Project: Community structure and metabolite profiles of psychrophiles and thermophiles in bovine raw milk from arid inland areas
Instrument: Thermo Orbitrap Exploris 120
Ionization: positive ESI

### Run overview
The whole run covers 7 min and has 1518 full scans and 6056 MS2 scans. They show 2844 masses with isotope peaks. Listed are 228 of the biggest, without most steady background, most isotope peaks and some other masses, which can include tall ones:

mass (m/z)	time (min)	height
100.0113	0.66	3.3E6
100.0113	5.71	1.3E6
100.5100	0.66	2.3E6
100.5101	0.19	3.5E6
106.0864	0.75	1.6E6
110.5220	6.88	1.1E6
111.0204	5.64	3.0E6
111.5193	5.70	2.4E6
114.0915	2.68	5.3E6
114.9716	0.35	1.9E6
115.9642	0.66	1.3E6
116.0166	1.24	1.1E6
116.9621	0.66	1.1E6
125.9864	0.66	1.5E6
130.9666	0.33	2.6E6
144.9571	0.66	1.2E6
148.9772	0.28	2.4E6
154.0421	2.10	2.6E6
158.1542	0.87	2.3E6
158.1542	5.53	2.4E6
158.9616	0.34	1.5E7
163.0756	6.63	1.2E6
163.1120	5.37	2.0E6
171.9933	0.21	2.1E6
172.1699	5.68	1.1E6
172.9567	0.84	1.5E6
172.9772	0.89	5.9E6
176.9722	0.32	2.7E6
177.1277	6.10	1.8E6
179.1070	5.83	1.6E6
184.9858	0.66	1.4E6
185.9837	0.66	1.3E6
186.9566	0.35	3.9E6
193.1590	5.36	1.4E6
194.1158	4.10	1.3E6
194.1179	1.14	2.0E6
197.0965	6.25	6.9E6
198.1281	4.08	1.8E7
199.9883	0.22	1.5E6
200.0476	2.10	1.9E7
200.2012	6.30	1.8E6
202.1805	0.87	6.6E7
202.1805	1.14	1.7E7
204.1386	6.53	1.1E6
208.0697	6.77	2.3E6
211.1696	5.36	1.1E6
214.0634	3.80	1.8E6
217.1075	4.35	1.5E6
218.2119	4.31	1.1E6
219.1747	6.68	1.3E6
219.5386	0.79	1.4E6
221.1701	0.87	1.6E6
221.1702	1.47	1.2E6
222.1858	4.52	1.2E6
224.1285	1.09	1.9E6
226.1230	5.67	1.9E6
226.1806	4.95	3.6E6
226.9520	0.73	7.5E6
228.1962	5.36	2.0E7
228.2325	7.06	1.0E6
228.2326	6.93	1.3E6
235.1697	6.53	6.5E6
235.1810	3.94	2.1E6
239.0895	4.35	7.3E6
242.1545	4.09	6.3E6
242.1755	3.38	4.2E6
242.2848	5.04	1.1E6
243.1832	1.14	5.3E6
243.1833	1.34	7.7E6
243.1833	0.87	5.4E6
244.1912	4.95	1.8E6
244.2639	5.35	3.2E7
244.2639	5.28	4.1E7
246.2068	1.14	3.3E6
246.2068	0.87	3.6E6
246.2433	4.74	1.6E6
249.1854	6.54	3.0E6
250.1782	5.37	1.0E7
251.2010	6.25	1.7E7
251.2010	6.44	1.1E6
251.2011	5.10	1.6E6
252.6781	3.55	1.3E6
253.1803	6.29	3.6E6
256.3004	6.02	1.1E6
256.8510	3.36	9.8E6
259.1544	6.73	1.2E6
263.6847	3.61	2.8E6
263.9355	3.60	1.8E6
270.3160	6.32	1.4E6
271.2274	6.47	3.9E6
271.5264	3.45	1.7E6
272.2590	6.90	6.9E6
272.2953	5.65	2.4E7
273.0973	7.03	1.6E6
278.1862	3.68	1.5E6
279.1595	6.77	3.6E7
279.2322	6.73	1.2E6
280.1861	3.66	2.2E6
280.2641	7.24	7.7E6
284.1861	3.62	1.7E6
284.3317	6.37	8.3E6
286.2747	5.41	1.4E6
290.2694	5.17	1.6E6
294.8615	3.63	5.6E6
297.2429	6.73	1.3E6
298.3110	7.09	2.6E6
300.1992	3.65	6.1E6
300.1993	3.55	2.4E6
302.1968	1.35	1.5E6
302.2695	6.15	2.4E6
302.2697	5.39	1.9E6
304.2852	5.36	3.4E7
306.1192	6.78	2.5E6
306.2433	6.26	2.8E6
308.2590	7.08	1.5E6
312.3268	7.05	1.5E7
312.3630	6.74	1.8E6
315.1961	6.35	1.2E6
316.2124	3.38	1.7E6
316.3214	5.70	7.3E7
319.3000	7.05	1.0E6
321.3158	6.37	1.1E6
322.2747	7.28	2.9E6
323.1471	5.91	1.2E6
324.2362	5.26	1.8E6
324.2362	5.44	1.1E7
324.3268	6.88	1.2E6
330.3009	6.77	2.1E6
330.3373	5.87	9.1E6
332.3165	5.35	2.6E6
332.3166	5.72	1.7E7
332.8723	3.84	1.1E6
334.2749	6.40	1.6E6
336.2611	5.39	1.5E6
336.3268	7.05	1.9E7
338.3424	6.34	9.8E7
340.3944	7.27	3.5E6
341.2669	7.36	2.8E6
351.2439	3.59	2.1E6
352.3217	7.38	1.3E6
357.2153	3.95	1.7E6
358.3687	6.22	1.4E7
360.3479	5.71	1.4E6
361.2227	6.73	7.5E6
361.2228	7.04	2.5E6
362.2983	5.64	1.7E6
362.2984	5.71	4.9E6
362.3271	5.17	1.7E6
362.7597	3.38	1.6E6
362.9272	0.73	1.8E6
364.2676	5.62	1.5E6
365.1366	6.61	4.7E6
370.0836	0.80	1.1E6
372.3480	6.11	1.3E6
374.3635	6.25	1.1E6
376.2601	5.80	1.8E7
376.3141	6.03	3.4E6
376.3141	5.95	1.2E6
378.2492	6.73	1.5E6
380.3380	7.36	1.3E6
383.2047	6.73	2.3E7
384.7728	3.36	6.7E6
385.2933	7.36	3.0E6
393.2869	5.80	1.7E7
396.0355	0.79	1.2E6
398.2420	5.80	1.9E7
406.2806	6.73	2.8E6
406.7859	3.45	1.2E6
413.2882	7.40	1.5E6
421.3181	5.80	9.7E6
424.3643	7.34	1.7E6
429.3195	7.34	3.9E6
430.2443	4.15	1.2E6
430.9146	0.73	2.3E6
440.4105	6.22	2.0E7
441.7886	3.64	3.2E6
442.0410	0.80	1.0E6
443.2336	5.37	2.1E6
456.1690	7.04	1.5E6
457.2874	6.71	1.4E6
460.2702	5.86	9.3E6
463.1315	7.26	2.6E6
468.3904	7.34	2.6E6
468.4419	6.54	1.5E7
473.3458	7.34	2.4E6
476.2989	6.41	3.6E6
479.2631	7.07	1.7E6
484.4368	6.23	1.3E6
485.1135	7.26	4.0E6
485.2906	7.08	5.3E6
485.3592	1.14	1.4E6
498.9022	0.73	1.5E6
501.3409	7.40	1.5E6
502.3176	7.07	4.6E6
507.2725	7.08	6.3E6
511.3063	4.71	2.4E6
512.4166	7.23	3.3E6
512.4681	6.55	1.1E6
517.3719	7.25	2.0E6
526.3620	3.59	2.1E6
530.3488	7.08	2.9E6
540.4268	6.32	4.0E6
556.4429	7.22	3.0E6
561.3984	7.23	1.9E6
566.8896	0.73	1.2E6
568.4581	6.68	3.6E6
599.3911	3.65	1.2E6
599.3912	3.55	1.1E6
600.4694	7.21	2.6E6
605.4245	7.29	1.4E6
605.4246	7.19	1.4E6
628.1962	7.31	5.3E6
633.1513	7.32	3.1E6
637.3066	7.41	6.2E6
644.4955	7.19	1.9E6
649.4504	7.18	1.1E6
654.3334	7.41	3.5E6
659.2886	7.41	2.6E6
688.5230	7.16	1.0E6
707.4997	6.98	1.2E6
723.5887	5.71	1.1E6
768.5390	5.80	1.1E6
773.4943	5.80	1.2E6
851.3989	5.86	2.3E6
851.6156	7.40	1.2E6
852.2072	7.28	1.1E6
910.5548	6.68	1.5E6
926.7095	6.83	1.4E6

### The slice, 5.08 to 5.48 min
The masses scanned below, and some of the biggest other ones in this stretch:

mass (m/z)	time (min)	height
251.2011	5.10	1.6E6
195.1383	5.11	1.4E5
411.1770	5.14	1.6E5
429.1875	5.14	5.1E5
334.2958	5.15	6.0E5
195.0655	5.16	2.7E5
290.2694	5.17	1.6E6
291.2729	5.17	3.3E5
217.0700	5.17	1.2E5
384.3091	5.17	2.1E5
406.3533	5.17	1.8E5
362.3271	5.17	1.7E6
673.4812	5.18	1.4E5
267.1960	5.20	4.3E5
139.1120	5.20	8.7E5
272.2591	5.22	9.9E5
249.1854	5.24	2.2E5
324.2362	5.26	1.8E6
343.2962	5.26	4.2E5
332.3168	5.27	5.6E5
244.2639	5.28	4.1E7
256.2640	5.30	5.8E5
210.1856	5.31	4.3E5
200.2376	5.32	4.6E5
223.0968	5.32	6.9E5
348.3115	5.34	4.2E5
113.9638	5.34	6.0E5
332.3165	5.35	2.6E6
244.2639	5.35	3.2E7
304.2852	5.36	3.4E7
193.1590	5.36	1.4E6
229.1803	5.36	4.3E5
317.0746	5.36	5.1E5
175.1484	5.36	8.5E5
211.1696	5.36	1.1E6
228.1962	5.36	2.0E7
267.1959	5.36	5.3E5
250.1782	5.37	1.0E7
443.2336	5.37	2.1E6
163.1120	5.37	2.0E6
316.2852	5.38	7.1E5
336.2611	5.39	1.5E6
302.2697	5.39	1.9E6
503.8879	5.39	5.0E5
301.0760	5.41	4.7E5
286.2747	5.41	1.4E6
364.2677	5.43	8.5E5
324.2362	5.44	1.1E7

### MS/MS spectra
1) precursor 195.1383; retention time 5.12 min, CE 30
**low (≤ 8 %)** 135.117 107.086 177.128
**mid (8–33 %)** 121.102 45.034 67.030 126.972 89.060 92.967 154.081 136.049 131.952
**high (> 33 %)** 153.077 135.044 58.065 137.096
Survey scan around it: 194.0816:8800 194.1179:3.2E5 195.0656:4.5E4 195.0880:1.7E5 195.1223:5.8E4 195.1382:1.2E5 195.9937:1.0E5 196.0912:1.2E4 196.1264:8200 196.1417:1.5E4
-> C12H19O2+; most likely C12H18O2 as [M+H]+. No structure assigned. Much of the strong signal is not assigned to this ion. The spectrum may be mixed.

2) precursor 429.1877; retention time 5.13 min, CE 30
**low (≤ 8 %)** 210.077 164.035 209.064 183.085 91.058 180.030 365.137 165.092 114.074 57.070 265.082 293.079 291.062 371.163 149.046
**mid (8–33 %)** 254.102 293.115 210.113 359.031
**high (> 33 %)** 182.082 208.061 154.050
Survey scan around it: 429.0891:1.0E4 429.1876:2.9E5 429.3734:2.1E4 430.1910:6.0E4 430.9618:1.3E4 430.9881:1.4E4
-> Tentative composition C19H29N2O9+. Another ion of the same compound would help confirm this. (p = 0.86).
Peaks:
  m/z 154.050 C7H8NO3+
  m/z 164.035 C8H6NO3+
  m/z 180.030 C8H6NO4+
  m/z 182.082 C9H12NO3+
  m/z 208.061 C10H10NO4+
  m/z 210.077 C10H12NO4+
  m/z 210.113 C11H16NO3+
  m/z 254.102 C12H16NO5+

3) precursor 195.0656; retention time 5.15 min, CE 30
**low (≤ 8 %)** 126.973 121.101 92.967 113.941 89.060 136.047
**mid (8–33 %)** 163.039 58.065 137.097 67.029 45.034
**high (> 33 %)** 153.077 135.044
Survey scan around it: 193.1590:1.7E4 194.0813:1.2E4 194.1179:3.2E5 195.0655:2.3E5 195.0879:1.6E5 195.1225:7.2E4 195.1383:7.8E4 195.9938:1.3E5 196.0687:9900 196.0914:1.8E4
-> C10H11O4+; most likely C10H10O4 as [M+H]+. No structure assigned. The spectrum may be mixed.

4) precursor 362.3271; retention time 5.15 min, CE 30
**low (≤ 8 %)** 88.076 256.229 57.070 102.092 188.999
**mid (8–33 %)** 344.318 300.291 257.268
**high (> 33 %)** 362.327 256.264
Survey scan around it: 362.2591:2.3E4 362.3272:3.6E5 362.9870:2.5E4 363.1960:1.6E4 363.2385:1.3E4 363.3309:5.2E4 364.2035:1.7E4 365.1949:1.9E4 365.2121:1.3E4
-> C20H44NO4+; most likely C20H43NO4 as [M+H]+. No structure assigned. (p = 0.98).
Candidates for C20H43NO4 [M+H]+, with the chance of each:
  CCCCCCCCCCCCN(CCO)CCOCCOCCO (in silico) (0.15)
  CCCCCCCCCCCCN(CCOCCO)CCOCCO (0.06)
  none of these (0.79)
Peaks:
  m/z 88.076 C4H10NO+
  m/z 256.264 C16H34NO+
  m/z 300.291 C18H38NO2+ loss of C2H6O2
  m/z 362.327 C20H44NO4+ precursor

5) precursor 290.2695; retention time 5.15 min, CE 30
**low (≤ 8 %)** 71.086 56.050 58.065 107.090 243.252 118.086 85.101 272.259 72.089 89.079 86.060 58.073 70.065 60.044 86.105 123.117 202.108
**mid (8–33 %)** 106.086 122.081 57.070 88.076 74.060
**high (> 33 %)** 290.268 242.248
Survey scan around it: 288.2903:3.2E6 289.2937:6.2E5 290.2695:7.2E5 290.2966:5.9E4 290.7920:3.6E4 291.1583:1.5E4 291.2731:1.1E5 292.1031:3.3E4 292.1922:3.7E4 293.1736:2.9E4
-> Ion formula C16H36NO3+; adduct and structure open. (p = 0.97).
Peaks:
  m/z 56.050 C3H6N+
  m/z 57.070 C4H9+
  m/z 58.065 C3H8N+
  m/z 71.086 C5H11+
  m/z 74.060 C3H8NO+
  m/z 85.101 C6H13+
  m/z 86.060 C4H8NO+
  m/z 88.076 C4H10NO+
  m/z 106.086 C4H12NO2+
  m/z 118.086 C5H12NO2+
  m/z 122.081 C4H12NO3+
  m/z 242.248 C15H32NO+ loss of CH4O2
  m/z 272.259 C16H34NO2+ loss of H2O
  m/z 290.268 C16H36NO3+ precursor

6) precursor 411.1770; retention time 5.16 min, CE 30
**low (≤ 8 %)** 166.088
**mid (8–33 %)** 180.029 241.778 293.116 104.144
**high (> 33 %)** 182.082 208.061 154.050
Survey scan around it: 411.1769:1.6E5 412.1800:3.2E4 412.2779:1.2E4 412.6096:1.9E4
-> C19H27N2O8+; most likely C19H26N2O8 as [M+H]+. No structure assigned. (p = 0.70).
Peaks:
  m/z 154.050 C7H8NO3+
  m/z 180.029 C8H6NO4+
  m/z 182.082 C9H12NO3+
  m/z 208.061 C10H10NO4+

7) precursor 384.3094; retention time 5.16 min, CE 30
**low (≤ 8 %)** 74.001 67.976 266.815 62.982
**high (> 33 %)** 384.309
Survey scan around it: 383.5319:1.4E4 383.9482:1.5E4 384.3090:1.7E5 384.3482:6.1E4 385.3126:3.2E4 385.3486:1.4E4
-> Elutes with scan 4, and together they fit one molecule, C20H43NO4, as [M+H]+ there and [M+Na]+ here. The ion is then C20H43NNaO4+.

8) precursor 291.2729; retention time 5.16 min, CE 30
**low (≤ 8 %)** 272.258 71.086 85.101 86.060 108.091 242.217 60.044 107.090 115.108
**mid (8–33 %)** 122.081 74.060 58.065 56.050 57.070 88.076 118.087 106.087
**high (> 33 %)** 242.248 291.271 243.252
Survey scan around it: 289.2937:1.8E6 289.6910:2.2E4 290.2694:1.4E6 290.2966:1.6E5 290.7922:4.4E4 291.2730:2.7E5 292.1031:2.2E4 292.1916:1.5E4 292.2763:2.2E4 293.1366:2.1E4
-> Ion formula C16H36NO3+; adduct and structure open. The selected precursor is its M+1 isotope peak. (p = 0.95)

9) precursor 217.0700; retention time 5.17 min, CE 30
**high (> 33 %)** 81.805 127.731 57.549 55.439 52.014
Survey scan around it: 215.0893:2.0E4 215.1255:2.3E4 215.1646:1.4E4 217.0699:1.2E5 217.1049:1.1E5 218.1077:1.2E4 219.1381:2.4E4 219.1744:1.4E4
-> Ion formula C8H10N4NaO2+; adduct and structure open. Another ion of the same compound would help confirm this.

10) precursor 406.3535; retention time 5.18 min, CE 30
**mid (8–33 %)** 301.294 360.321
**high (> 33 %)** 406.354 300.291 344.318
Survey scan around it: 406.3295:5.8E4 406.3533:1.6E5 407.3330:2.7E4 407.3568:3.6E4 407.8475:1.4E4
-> C22H48NO5+; most likely C22H47NO5 as [M+H]+. No structure assigned. (p = 0.94).
Candidates for C22H47NO5 [M+H]+, with the chance of each:
  CCCCCCCCCCCCN(CCOCCO)CCOCCOCCO (0.49)
  none of these (0.51)
Peaks:
  m/z 300.291 C18H38NO2+
  m/z 344.318 C20H42NO3+ loss of C2H6O2
  m/z 406.354 C22H48NO5+ precursor

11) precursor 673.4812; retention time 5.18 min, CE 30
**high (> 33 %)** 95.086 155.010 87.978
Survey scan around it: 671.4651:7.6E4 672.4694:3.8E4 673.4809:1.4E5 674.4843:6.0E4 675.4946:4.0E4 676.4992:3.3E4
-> Tentative composition C37H70O8P+. (p = 0.79).
Candidates for C37H69O8P [M+H]+, with the chance of each:
  CCCCCC=CCC=CCCCCCCCCCC(=O)OC(COC(=O)CCCCCCCCCCC)COP(=O)(O)OCC (0.10)
  CCCCCC=CCC=CCCCCCCCC(=O)OC(COC(=O)CCCCCCCCCCCCC)COP(=O)(O)OCC (0.04)
  CCCCCC=CCC=CCCCCCCCC(=O)OC(COC(=O)CCCCCCCCCCCCCC)COP(=O)(O)OC (0.04)
  CCCCCCC=CCC=CCCCCCCCCCC(=O)OC(COC(=O)CCCCCCCCCCC)COP(=O)(O)OC (0.03)
  CCCCCC=CCC=CCCCCCCCCCC(=O)OC(COC(=O)CCCCCCCCCCCC)COP(=O)(O)OC (0.03)
  none of these (0.76)
Peaks:
  m/z 95.086 C7H11+
  m/z 155.010 C3H8O5P+

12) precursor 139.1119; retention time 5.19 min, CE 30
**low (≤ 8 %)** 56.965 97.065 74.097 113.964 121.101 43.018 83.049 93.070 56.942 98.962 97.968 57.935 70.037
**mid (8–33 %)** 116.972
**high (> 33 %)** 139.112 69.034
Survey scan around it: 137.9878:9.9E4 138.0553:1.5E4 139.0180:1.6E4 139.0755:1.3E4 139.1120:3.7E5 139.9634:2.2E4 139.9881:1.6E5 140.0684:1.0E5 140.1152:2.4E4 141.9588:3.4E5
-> [M+H]+ of C9H14O, probably Isophorone, CC1=CC(=O)CC(C)(C)C1. (p = 0.72).
Candidates for C9H14O [M+H]+, with the chance of each:
  Isophorone, CC1=CC(=O)CC(C)(C)C1 (0.72)
  3,4,5-trimethylcyclohex-2-en-1-one, CC1=CC(=O)CC(C)C1C (0.06)
  4-ethyl-3,4-dimethylcyclopent-2-en-1-one, CCC1(C)CC(=O)C=C1C (0.06)
  3,6-dimethylcyclohept-2-en-1-one, CC1=CC(=O)CC(C)CC1 (0.04)
  none of these (0.12)
Peaks:
  m/z 43.018 C2H3O+ loss of C7H12
  m/z 69.034 C4H5O+ loss of C5H10
  m/z 83.049 C5H7O+ loss of C4H8
  m/z 97.065 C6H9O+ loss of C3H6
  m/z 121.101 C9H13+ loss of H2O
  m/z 139.112 C9H15O+ precursor

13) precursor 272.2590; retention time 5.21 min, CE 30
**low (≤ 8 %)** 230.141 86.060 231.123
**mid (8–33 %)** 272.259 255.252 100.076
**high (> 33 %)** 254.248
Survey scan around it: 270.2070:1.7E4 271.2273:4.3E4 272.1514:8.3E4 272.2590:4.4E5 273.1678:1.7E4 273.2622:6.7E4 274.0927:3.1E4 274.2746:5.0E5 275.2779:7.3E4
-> Ion formula C16H34NO2+; adduct and structure open. May be an in-source fragment. (p = 1.00).
Peaks:
  m/z 86.060 C4H8NO+
  m/z 100.076 C5H10NO+
  m/z 254.248 C16H32NO+ loss of H2O
  m/z 272.259 C16H34NO2+ precursor

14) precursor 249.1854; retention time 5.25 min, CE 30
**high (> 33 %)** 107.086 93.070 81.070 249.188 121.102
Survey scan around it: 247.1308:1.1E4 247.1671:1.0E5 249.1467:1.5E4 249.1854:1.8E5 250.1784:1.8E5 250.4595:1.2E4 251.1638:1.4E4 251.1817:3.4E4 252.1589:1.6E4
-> Ion formula C16H25O2+; adduct and structure open. (p = 0.99). Likely class: Prenol lipids.
Peaks:
  m/z 81.070 C6H9+
  m/z 93.070 C7H9+
  m/z 107.086 C8H11+
  m/z 121.102 C9H13+
  m/z 249.188 C16H25O2+ precursor

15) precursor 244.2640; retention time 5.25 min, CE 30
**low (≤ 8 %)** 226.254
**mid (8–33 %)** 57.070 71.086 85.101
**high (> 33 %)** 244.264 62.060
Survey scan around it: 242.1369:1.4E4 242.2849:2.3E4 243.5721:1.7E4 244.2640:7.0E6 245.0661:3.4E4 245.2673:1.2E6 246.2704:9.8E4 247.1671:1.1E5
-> C15H34NO+; most likely C15H33NO as [M+H]+. No structure assigned. (p = 0.99).
Peaks:
  m/z 57.070 C4H9+
  m/z 62.060 C2H8NO+
  m/z 71.086 C5H11+
  m/z 85.101 C6H13+
  m/z 244.264 C15H34NO+ precursor

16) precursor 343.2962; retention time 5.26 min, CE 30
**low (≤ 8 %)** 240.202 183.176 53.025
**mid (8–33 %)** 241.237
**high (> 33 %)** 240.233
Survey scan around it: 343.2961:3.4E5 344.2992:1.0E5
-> Ion formula C19H39N2O3+; adduct and structure open. (p = 1.00).
Peaks:
  m/z 240.233 C15H30NO+

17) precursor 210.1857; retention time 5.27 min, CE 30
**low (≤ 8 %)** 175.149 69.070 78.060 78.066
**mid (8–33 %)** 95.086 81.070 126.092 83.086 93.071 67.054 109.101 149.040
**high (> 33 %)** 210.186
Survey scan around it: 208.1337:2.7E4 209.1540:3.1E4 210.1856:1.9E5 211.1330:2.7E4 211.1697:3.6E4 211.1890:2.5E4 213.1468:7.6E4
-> Ion formula C13H24NO+; adduct and structure open. (p = 0.99).
Candidates, with the chance of each:
  13-aminotridec-8-enoic acid, NCCCCC=CCCCCCCC(=O)O as [M+H-H2O]+ (0.24)
  SW-B, CCCCC(C)C=C(C)C=C(C)C(N)=O as [M+H]+ (0.05)
  none of these (0.71)
Peaks:
  m/z 67.054 C5H7+
  m/z 69.070 C5H9+
  m/z 81.070 C6H9+
  m/z 83.086 C6H11+
  m/z 93.071 C7H9+
  m/z 95.086 C7H11+
  m/z 109.101 C8H13+
  m/z 126.092 C7H12NO+ loss of C6H12
  m/z 175.149 C13H19+ loss of H2O + NH3
  m/z 210.186 C13H24NO+ precursor

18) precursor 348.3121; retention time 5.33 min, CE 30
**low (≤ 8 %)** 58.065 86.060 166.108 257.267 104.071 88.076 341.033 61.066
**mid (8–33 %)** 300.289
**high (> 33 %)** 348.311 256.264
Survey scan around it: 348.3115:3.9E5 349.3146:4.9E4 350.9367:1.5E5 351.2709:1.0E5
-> Ion formula C19H42NO4+; adduct and structure open. (p = 0.98).
Peaks:
  m/z 58.065 C3H8N+
  m/z 86.060 C4H8NO+
  m/z 88.076 C4H10NO+
  m/z 104.071 C4H10NO2+
  m/z 166.108 C6H16NO4+
  m/z 256.264 C16H34NO+ loss of C3H8O3
  m/z 300.289 C18H38NO2+ loss of CH4O2
  m/z 348.311 C19H42NO4+ precursor

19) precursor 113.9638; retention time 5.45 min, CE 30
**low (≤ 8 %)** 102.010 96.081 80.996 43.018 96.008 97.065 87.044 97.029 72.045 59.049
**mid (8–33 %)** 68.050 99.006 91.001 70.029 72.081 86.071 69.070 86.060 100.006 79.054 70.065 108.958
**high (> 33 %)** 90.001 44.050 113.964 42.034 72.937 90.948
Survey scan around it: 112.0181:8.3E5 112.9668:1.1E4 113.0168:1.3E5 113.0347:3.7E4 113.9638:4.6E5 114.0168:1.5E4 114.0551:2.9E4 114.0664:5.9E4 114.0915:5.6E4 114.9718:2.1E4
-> Unassigned.

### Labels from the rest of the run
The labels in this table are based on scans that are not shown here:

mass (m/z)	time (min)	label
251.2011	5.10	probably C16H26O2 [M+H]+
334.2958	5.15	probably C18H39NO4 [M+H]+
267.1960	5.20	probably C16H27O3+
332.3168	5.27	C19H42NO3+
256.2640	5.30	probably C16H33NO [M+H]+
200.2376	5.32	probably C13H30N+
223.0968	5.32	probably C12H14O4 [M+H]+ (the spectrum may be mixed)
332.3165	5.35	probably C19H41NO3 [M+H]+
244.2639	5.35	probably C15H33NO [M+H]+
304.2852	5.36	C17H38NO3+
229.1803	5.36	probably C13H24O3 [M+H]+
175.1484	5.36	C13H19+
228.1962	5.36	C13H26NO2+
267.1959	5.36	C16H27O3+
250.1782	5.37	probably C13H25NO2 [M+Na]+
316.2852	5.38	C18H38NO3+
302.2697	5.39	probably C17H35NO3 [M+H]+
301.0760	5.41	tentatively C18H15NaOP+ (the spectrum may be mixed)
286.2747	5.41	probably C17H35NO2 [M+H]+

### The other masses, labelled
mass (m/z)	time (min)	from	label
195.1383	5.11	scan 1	probably C12H18O2 [M+H]+ (the spectrum may be mixed)
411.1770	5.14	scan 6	probably C19H26N2O8 [M+H]+
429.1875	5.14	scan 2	tentatively C19H29N2O9+
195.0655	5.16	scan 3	probably C10H10O4 [M+H]+ (the spectrum may be mixed)
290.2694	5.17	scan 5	C16H36NO3+
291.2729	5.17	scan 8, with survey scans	probably an isotope peak of 290.2694
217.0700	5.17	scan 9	probably C8H10N4NaO2+
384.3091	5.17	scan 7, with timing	probably [M+Na]+ of the molecule that gives 362.3271 (C20H43NO4)
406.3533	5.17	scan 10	probably C22H47NO5 [M+H]+
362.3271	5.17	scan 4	probably C20H43NO4 [M+H]+
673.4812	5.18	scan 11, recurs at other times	tentatively C37H70O8P+ (perhaps background, or a peak's tail)
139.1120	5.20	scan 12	likely Isophorone, C9H14O [M+H]+
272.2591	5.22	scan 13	C16H34NO2+
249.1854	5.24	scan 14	C16H25O2+
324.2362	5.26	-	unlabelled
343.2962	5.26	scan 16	C19H39N2O3+
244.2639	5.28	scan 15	probably C15H33NO [M+H]+
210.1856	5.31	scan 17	C13H24NO+
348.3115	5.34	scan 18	C19H42NO4+
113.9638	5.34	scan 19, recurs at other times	unlabelled (perhaps background, or a peak's tail)
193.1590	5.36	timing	probably [M+H-2H2O]+ of the molecule that gives 229.1803 (C13H24O3)
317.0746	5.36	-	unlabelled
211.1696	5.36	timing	probably [M+H-H2O]+ of the molecule that gives 229.1803 (C13H24O3)
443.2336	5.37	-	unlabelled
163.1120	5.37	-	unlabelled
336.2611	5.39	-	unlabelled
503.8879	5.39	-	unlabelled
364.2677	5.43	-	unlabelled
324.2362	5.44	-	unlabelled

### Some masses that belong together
- At 5.17 min, 2 masses probably come from one molecule, C20H43NO4: 362.3271 [M+H]+ and 384.3091 [M+Na]+.
- At 5.36 min, 3 masses probably come from one molecule, C13H24O3: 229.1803 [M+H]+, 211.1696 [M+H-H2O]+ and 193.1590 [M+H-2H2O]+.